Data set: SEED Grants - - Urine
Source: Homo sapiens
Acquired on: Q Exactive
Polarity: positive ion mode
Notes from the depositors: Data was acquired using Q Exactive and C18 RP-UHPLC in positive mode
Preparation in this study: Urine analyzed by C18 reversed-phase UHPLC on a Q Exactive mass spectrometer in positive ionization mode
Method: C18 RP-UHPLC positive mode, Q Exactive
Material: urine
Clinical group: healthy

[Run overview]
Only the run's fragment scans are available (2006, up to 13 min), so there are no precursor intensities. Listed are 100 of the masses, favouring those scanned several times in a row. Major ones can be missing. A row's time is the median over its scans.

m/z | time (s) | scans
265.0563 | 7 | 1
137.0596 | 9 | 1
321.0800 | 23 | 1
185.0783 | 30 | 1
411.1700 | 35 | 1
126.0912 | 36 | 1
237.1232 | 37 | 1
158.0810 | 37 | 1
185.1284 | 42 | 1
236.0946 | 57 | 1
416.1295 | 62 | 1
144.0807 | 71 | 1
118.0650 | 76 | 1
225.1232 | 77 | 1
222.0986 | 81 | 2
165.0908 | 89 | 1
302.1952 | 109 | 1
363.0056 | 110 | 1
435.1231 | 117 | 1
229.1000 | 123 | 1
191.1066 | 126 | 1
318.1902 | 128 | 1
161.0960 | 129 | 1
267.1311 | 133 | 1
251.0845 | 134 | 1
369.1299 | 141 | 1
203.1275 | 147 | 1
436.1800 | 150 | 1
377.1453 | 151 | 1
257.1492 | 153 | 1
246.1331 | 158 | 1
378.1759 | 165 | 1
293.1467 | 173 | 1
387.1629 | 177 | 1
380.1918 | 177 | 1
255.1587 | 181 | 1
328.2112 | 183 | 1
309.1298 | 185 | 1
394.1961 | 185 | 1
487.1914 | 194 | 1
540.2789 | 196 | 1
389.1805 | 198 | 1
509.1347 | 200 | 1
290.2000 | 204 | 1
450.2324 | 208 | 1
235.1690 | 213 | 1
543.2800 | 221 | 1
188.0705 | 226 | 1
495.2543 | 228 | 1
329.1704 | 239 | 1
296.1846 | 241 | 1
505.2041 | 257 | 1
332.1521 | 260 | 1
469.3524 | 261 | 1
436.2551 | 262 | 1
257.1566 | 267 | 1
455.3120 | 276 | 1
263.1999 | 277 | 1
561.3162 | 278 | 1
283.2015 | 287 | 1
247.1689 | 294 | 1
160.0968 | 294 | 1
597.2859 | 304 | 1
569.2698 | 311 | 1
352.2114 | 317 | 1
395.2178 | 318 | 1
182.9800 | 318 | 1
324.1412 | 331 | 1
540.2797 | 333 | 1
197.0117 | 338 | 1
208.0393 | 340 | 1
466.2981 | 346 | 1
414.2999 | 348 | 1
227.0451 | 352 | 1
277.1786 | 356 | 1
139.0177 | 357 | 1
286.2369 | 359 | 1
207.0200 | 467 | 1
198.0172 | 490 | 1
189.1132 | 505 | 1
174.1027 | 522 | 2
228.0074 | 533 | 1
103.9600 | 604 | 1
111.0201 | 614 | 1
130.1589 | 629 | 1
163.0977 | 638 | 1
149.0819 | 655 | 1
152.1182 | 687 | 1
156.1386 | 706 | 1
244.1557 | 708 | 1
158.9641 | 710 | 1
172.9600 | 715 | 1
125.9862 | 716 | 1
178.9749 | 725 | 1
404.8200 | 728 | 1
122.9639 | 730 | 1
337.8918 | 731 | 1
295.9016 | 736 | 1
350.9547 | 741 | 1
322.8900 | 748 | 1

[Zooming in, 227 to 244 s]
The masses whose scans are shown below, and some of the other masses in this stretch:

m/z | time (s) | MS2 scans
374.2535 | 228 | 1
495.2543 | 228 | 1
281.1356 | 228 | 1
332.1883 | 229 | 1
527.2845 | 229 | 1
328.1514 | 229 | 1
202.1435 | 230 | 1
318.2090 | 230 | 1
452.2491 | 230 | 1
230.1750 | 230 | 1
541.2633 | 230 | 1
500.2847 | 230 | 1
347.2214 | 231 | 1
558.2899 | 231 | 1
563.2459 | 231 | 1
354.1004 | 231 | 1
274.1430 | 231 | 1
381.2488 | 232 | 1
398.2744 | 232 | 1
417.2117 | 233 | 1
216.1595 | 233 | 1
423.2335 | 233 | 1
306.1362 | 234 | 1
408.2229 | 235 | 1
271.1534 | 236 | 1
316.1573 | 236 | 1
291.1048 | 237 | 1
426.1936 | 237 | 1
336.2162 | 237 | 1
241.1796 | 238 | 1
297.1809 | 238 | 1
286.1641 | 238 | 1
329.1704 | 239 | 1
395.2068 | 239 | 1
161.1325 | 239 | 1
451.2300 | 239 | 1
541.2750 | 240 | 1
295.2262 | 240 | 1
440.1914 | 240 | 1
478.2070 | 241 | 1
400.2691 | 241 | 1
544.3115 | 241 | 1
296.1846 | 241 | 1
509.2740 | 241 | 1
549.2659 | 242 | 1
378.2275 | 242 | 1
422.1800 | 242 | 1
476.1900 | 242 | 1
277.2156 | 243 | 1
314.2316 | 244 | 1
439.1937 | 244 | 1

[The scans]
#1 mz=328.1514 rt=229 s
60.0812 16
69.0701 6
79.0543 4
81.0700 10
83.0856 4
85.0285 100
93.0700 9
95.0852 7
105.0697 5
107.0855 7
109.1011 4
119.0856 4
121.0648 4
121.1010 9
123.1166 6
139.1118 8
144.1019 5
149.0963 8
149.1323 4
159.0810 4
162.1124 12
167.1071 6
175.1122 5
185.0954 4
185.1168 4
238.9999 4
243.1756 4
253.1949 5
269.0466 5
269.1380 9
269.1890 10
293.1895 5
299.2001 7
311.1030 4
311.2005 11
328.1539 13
Fragments with one fitting formula: 121.1010 C9H13+, 93.0700 C7H9+, 85.0285 C4H5O2+, 81.0700 C6H9+, 60.0812 C3H10N+. Possible markers: 85.0285 (the acylcarnitine marker).

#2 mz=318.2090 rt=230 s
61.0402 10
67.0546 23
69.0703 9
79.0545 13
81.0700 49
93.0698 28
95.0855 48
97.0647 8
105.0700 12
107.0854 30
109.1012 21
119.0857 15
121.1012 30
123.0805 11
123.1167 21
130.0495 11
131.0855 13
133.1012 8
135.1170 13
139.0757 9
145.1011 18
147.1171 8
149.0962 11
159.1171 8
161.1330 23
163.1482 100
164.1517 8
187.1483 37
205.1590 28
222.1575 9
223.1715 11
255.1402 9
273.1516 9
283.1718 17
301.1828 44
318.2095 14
Ion C16H32NO3S+, likely [M+NH4]+ of C16H28O3S; structure open.

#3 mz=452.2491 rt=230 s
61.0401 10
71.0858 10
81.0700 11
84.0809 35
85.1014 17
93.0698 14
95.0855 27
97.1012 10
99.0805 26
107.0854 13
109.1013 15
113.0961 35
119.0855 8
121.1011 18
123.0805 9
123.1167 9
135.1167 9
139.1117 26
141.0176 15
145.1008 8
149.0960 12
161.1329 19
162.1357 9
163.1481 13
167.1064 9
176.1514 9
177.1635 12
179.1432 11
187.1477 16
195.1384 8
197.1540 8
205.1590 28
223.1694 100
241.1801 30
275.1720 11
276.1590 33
Ion formula C20H38NO10+; adduct and structure open.

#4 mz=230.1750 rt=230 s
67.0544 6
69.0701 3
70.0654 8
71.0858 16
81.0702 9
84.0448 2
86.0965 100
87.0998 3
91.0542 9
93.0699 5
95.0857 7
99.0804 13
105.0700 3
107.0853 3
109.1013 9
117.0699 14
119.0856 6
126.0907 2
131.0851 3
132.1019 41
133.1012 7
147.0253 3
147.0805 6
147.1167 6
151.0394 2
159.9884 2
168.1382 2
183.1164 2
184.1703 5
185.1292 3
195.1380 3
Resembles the [M+H]+ spectrum of Leu-C9:0 (CCCCCCCCC(=O)NC(CC(C)C)C(=O)O, m/z 272.2220); the precursor differs by -C3H6. That gives C12H23NO3 ([M+H]+). The link is tentative.

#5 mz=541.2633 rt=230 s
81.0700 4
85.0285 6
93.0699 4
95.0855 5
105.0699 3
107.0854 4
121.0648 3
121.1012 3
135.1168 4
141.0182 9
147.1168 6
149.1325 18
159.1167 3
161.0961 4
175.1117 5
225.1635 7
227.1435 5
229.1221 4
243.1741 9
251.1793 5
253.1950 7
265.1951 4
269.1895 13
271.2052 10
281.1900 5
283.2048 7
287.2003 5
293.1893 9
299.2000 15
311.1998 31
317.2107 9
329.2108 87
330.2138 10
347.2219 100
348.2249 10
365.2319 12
Precursor loses C6H8O6 to 365.2319. Fragments: 347.2219 C21H31O4+, 329.2108 C21H29O3+, 311.1998 C21H27O2+, 299.2000 C20H27O2+, 269.1895 C19H25O+, 149.1325 C11H17+. Tentatively CC12CCC(OC3OC(C(=O)O)C(O)C(O)C3O)CC1CCC1C2C(=O)CC2(C)C1CCC2(O)C(=O)CO or a related isomer (C27H40O11, [M+H]+). Likely class: Steroids and steroid derivatives.
Structure candidates for C27H40O11 [M+H]+, most likely first:
  CC12CCC(OC3OC(C(=O)O)C(O)C(O)C3O)CC1CCC1C2C(=O)CC2(C)C1CCC2(O)C(=O)CO: 33%
  CC12CCC(O)CC1CCC1C2C(=O)CC2(C)C1CCC2(O)C(=O)COC1OC(C(=O)O)C(O)C(O)C1O: 23%
  something else: 44%

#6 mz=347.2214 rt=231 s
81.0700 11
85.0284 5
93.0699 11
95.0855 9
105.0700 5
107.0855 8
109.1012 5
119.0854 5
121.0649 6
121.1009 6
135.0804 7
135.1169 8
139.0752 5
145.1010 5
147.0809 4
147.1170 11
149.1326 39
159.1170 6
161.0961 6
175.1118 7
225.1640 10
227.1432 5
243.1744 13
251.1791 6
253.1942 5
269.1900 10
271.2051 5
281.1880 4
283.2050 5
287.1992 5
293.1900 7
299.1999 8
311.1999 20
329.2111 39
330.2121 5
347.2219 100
Ion formula C21H31O4+; adduct and structure open. Likely class: Steroids and steroid derivatives.

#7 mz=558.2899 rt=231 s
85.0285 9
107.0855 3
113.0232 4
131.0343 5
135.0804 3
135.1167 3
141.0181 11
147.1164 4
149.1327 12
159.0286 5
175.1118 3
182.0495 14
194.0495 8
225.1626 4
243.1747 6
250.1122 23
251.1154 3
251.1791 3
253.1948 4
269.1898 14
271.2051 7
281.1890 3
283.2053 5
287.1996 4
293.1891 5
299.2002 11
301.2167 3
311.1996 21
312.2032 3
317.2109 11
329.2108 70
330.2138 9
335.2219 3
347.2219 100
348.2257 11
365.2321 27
Elutes with scan 5, and together they fit one molecule, C27H40O11, as [M+H]+ there and [M+NH4]+ here. That would make the ion C27H44NO11+.
Structure candidates for C27H40O11 [M+NH4]+, most likely first:
  CC12CCC(OC3OC(C(=O)O)C(O)C(O)C3O)CC1CCC1C2C(=O)CC2(C)C1CCC2(O)C(=O)CO: 30%
  CC12CCC(O)CC1CCC1C2C(=O)CC2(C)C1CCC2(O)C(=O)COC1OC(C(=O)O)C(O)C(O)C1O: 19%
  something else: 51%

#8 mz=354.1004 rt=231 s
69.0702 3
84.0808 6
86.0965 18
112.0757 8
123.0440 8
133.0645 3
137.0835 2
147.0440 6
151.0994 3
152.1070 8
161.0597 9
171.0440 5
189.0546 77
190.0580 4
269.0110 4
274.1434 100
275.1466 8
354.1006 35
Assigned product ions: 274.1434 C16H20NO3+, 189.0546 C11H9O3+, 86.0965 C5H12N+. Ion C16H20NO6S+, likely [M+H]+ of C16H19NO6S; structure open.
Structure candidates for C16H19NO6S [M+H]+, most likely first:
  O=C(C=CC=Cc1ccc(O)c(OS(=O)(=O)O)c1)N1CCCCC1 (in silico): 8%
  O=C(C=CC=Cc1ccc(OS(=O)(=O)O)c(O)c1)N1CCCCC1 (in silico): 7%
  something else: 85%

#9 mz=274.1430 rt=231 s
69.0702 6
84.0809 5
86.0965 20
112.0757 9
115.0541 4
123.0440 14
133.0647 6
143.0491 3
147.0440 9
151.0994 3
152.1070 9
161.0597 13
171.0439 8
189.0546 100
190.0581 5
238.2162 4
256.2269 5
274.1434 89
Assigned product ions: 189.0546 C11H9O3+, 161.0597 C10H9O2+, 147.0440 C9H7O2+, 123.0440 C7H7O2+, 112.0757 C6H10NO+, 86.0965 C5H12N+. Ion formula C16H20NO3+; adduct and structure open. Likely class: Piperidines.

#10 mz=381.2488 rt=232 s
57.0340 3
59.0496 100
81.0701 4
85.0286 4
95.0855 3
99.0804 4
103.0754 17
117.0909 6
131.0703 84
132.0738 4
Fragments: 131.0703 C6H11O3+, 103.0754 C5H11O2+, 59.0496 C3H7O+. Ion C18H37O8+, likely [M+H]+ of C18H36O8; structure open. Likely class: Organooxygen compounds.
Structure candidates for C18H36O8 [M+H]+, most likely first:
  CC(O)COC(C)COC(C)COC(C)COC(C)COC(C)C(=O)O (in silico): 18%
  CC(O)COC(C)COC(C)COC(C)C(=O)OC(C)COC(C)CO: 5%
  CC(O)COC(C)COC(C)COC(C)COC(C)COCCC(=O)O: 3%
  something else: 74%

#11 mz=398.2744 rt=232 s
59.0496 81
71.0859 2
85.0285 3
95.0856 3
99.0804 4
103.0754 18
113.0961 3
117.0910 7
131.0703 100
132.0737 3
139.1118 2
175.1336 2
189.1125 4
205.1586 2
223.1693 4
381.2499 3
Comes out with scan 10, and together they fit one molecule, C18H36O8, as [M+H]+ there and [M+NH4]+ here. So this ion is probably C18H40NO8+.
Structure candidates for C18H36O8 [M+NH4]+, most likely first:
  CC(O)COC(C)COC(C)COC(C)COC(C)COC(C)C(=O)O (in silico): 20%
  CC(O)COC(C)COC(C)COC(C)C(=O)OC(C)COC(C)CO: 3%
  something else: 77%

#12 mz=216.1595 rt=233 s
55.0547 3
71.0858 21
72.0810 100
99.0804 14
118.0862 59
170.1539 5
Ion C11H22NO3+, likely [M+H]+ of C11H21NO3; structure open. Likely class: Carboxylic acids and derivatives.

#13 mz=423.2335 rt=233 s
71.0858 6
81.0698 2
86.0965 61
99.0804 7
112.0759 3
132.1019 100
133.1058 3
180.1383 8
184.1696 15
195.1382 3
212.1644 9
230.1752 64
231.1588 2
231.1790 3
Fragments with one fitting formula: 132.1019 C6H14NO2+, 99.0804 C6H11O+, 86.0965 C5H12N+, 71.0858 C5H11+. Possible markers: 86.0965 (leucine or isoleucine immonium). Tentative formulas, best first: C18H35N2O9+ 0.30.

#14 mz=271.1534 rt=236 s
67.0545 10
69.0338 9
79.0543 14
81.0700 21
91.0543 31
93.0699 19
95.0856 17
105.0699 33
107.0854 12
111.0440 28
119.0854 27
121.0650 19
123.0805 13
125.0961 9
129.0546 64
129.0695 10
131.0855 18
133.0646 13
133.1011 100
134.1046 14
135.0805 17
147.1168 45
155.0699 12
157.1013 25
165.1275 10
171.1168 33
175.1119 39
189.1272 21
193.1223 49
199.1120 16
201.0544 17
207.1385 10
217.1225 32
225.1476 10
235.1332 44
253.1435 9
Ion formula C14H23O5+; adduct and structure open.

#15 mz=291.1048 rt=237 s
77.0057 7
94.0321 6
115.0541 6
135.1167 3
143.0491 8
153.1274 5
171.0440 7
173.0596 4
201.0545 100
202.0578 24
Tentative composition C15H16NO5+. The selected precursor is its M+1 isotope peak.

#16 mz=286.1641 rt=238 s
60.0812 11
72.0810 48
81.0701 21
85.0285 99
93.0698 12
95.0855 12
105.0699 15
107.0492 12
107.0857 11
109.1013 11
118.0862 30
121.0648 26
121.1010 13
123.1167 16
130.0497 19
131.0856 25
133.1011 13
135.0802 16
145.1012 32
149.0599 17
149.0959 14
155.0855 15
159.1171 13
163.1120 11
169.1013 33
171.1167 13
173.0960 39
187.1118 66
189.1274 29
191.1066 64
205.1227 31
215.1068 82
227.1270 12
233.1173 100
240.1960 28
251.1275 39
Fragments are those of a acylcarnitine. Mass fits CAR 7:2;O, C14H23NO5, as [M+H]+.

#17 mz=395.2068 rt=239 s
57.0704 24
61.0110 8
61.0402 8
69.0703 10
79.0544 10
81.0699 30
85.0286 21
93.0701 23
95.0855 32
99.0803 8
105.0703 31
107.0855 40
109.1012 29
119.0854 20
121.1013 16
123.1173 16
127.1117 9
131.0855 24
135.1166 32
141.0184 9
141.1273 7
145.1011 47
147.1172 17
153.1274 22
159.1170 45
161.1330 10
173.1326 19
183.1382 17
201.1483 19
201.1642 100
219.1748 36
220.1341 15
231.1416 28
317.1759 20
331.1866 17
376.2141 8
Precursor loses C6H8O6 to 219.1748. Assigned product ions: 201.1642 C15H21+, 159.1170 C12H15+, 145.1011 C11H13+, 107.0855 C8H11+. Tentative composition C21H31O7+.

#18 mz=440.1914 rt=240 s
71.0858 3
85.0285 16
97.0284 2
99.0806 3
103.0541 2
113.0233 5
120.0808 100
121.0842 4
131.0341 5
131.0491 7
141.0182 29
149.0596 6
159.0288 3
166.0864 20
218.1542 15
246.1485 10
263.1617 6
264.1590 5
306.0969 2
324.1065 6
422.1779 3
Tentative composition C21H30NO9+.

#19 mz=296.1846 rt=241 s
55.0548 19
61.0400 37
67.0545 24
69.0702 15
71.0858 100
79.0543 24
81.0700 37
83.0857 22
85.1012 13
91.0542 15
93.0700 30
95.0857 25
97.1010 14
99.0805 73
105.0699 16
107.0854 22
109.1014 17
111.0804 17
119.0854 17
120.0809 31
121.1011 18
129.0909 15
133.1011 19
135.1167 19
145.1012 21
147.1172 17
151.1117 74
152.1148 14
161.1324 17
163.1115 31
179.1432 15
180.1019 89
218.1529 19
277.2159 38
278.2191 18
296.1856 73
Tentative composition C16H26NO4+. Another ion of the same compound would help confirm this.

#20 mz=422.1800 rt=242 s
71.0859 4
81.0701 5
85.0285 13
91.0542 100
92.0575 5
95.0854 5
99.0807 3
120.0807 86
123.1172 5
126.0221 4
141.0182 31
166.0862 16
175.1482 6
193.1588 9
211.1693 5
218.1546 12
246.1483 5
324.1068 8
Tentative composition C21H28NO8+. Another ion of the same compound would help confirm this.

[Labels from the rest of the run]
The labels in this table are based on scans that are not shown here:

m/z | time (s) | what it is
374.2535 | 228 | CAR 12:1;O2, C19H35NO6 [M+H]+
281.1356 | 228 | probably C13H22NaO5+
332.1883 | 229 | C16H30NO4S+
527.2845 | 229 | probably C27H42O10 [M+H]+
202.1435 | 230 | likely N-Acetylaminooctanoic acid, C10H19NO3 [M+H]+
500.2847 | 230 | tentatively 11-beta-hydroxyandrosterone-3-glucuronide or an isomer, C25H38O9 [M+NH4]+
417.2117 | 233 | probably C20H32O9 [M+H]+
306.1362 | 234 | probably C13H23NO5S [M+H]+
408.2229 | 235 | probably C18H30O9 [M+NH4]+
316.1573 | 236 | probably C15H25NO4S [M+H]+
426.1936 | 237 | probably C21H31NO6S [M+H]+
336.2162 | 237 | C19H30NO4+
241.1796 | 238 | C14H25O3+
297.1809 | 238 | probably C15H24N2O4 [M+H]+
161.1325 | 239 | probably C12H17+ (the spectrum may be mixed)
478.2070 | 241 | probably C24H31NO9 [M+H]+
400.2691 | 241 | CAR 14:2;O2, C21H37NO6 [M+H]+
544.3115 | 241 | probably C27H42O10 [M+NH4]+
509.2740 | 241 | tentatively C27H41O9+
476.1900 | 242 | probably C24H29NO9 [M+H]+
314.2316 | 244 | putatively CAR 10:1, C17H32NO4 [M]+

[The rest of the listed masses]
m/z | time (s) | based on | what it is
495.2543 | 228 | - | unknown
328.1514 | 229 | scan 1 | unknown
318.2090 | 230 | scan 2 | probably C16H28O3S [M+NH4]+
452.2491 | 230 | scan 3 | C20H38NO10+
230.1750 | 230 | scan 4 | probably C12H23NO3 [M+H]+
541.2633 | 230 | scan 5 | tentatively CC12CCC(OC3OC(C(=O)O)C(O)C(O)C3O)CC1CCC1C2C(=O)CC2(C)C1CCC2(O)C(=O)CO or an isomer, C27H40O11 [M+H]+
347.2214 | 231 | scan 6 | C21H31O4+
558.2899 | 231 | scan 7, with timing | probably [M+NH4]+ of the molecule that gives 541.2633 (C27H40O11)
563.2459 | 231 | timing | probably [M+Na]+ of the molecule that gives 541.2633 (C27H40O11)
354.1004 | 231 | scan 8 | probably C16H19NO6S [M+H]+
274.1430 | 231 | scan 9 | C16H20NO3+
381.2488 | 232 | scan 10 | probably C18H36O8 [M+H]+
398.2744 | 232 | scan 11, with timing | probably [M+NH4]+ of the molecule that gives 381.2488 (C18H36O8)
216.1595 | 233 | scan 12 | probably C11H21NO3 [M+H]+
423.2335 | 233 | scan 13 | unknown
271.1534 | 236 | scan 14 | C14H23O5+
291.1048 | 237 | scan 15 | perhaps an isotope peak of C15H16NO5+
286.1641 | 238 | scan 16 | CAR 7:2;O, C14H23NO5 [M+H]+
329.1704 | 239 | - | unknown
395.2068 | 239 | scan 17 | tentatively C21H31O7+
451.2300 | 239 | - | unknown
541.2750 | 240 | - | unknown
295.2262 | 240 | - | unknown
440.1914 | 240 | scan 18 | tentatively C21H30NO9+
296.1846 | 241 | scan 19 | tentatively C16H26NO4+
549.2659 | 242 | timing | probably [M+Na]+ of the molecule that gives 544.3115 (C27H42O10)
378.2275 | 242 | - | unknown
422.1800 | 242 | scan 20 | tentatively C21H28NO8+
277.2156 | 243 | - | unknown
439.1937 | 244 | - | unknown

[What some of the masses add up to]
- At 230 s, 3 masses probably come from one molecule, tentatively CC12CCC(OC3OC(C(=O)O)C(O)C(O)C3O)CC1CCC1C2C(=O)CC2(C)C1CCC2(O)C(=O)CO or an isomer (C27H40O11): 541.2633 [M+H]+, 563.2459 [M+Na]+ and 558.2899 [M+NH4]+.
- At 232 s, 2 masses probably come from one molecule, C18H36O8: 381.2488 [M+H]+ and 398.2744 [M+NH4]+.
- At 241 s, 2 masses probably come from one molecule, C27H42O10: 544.3115 [M+NH4]+ and 549.2659 [M+Na]+.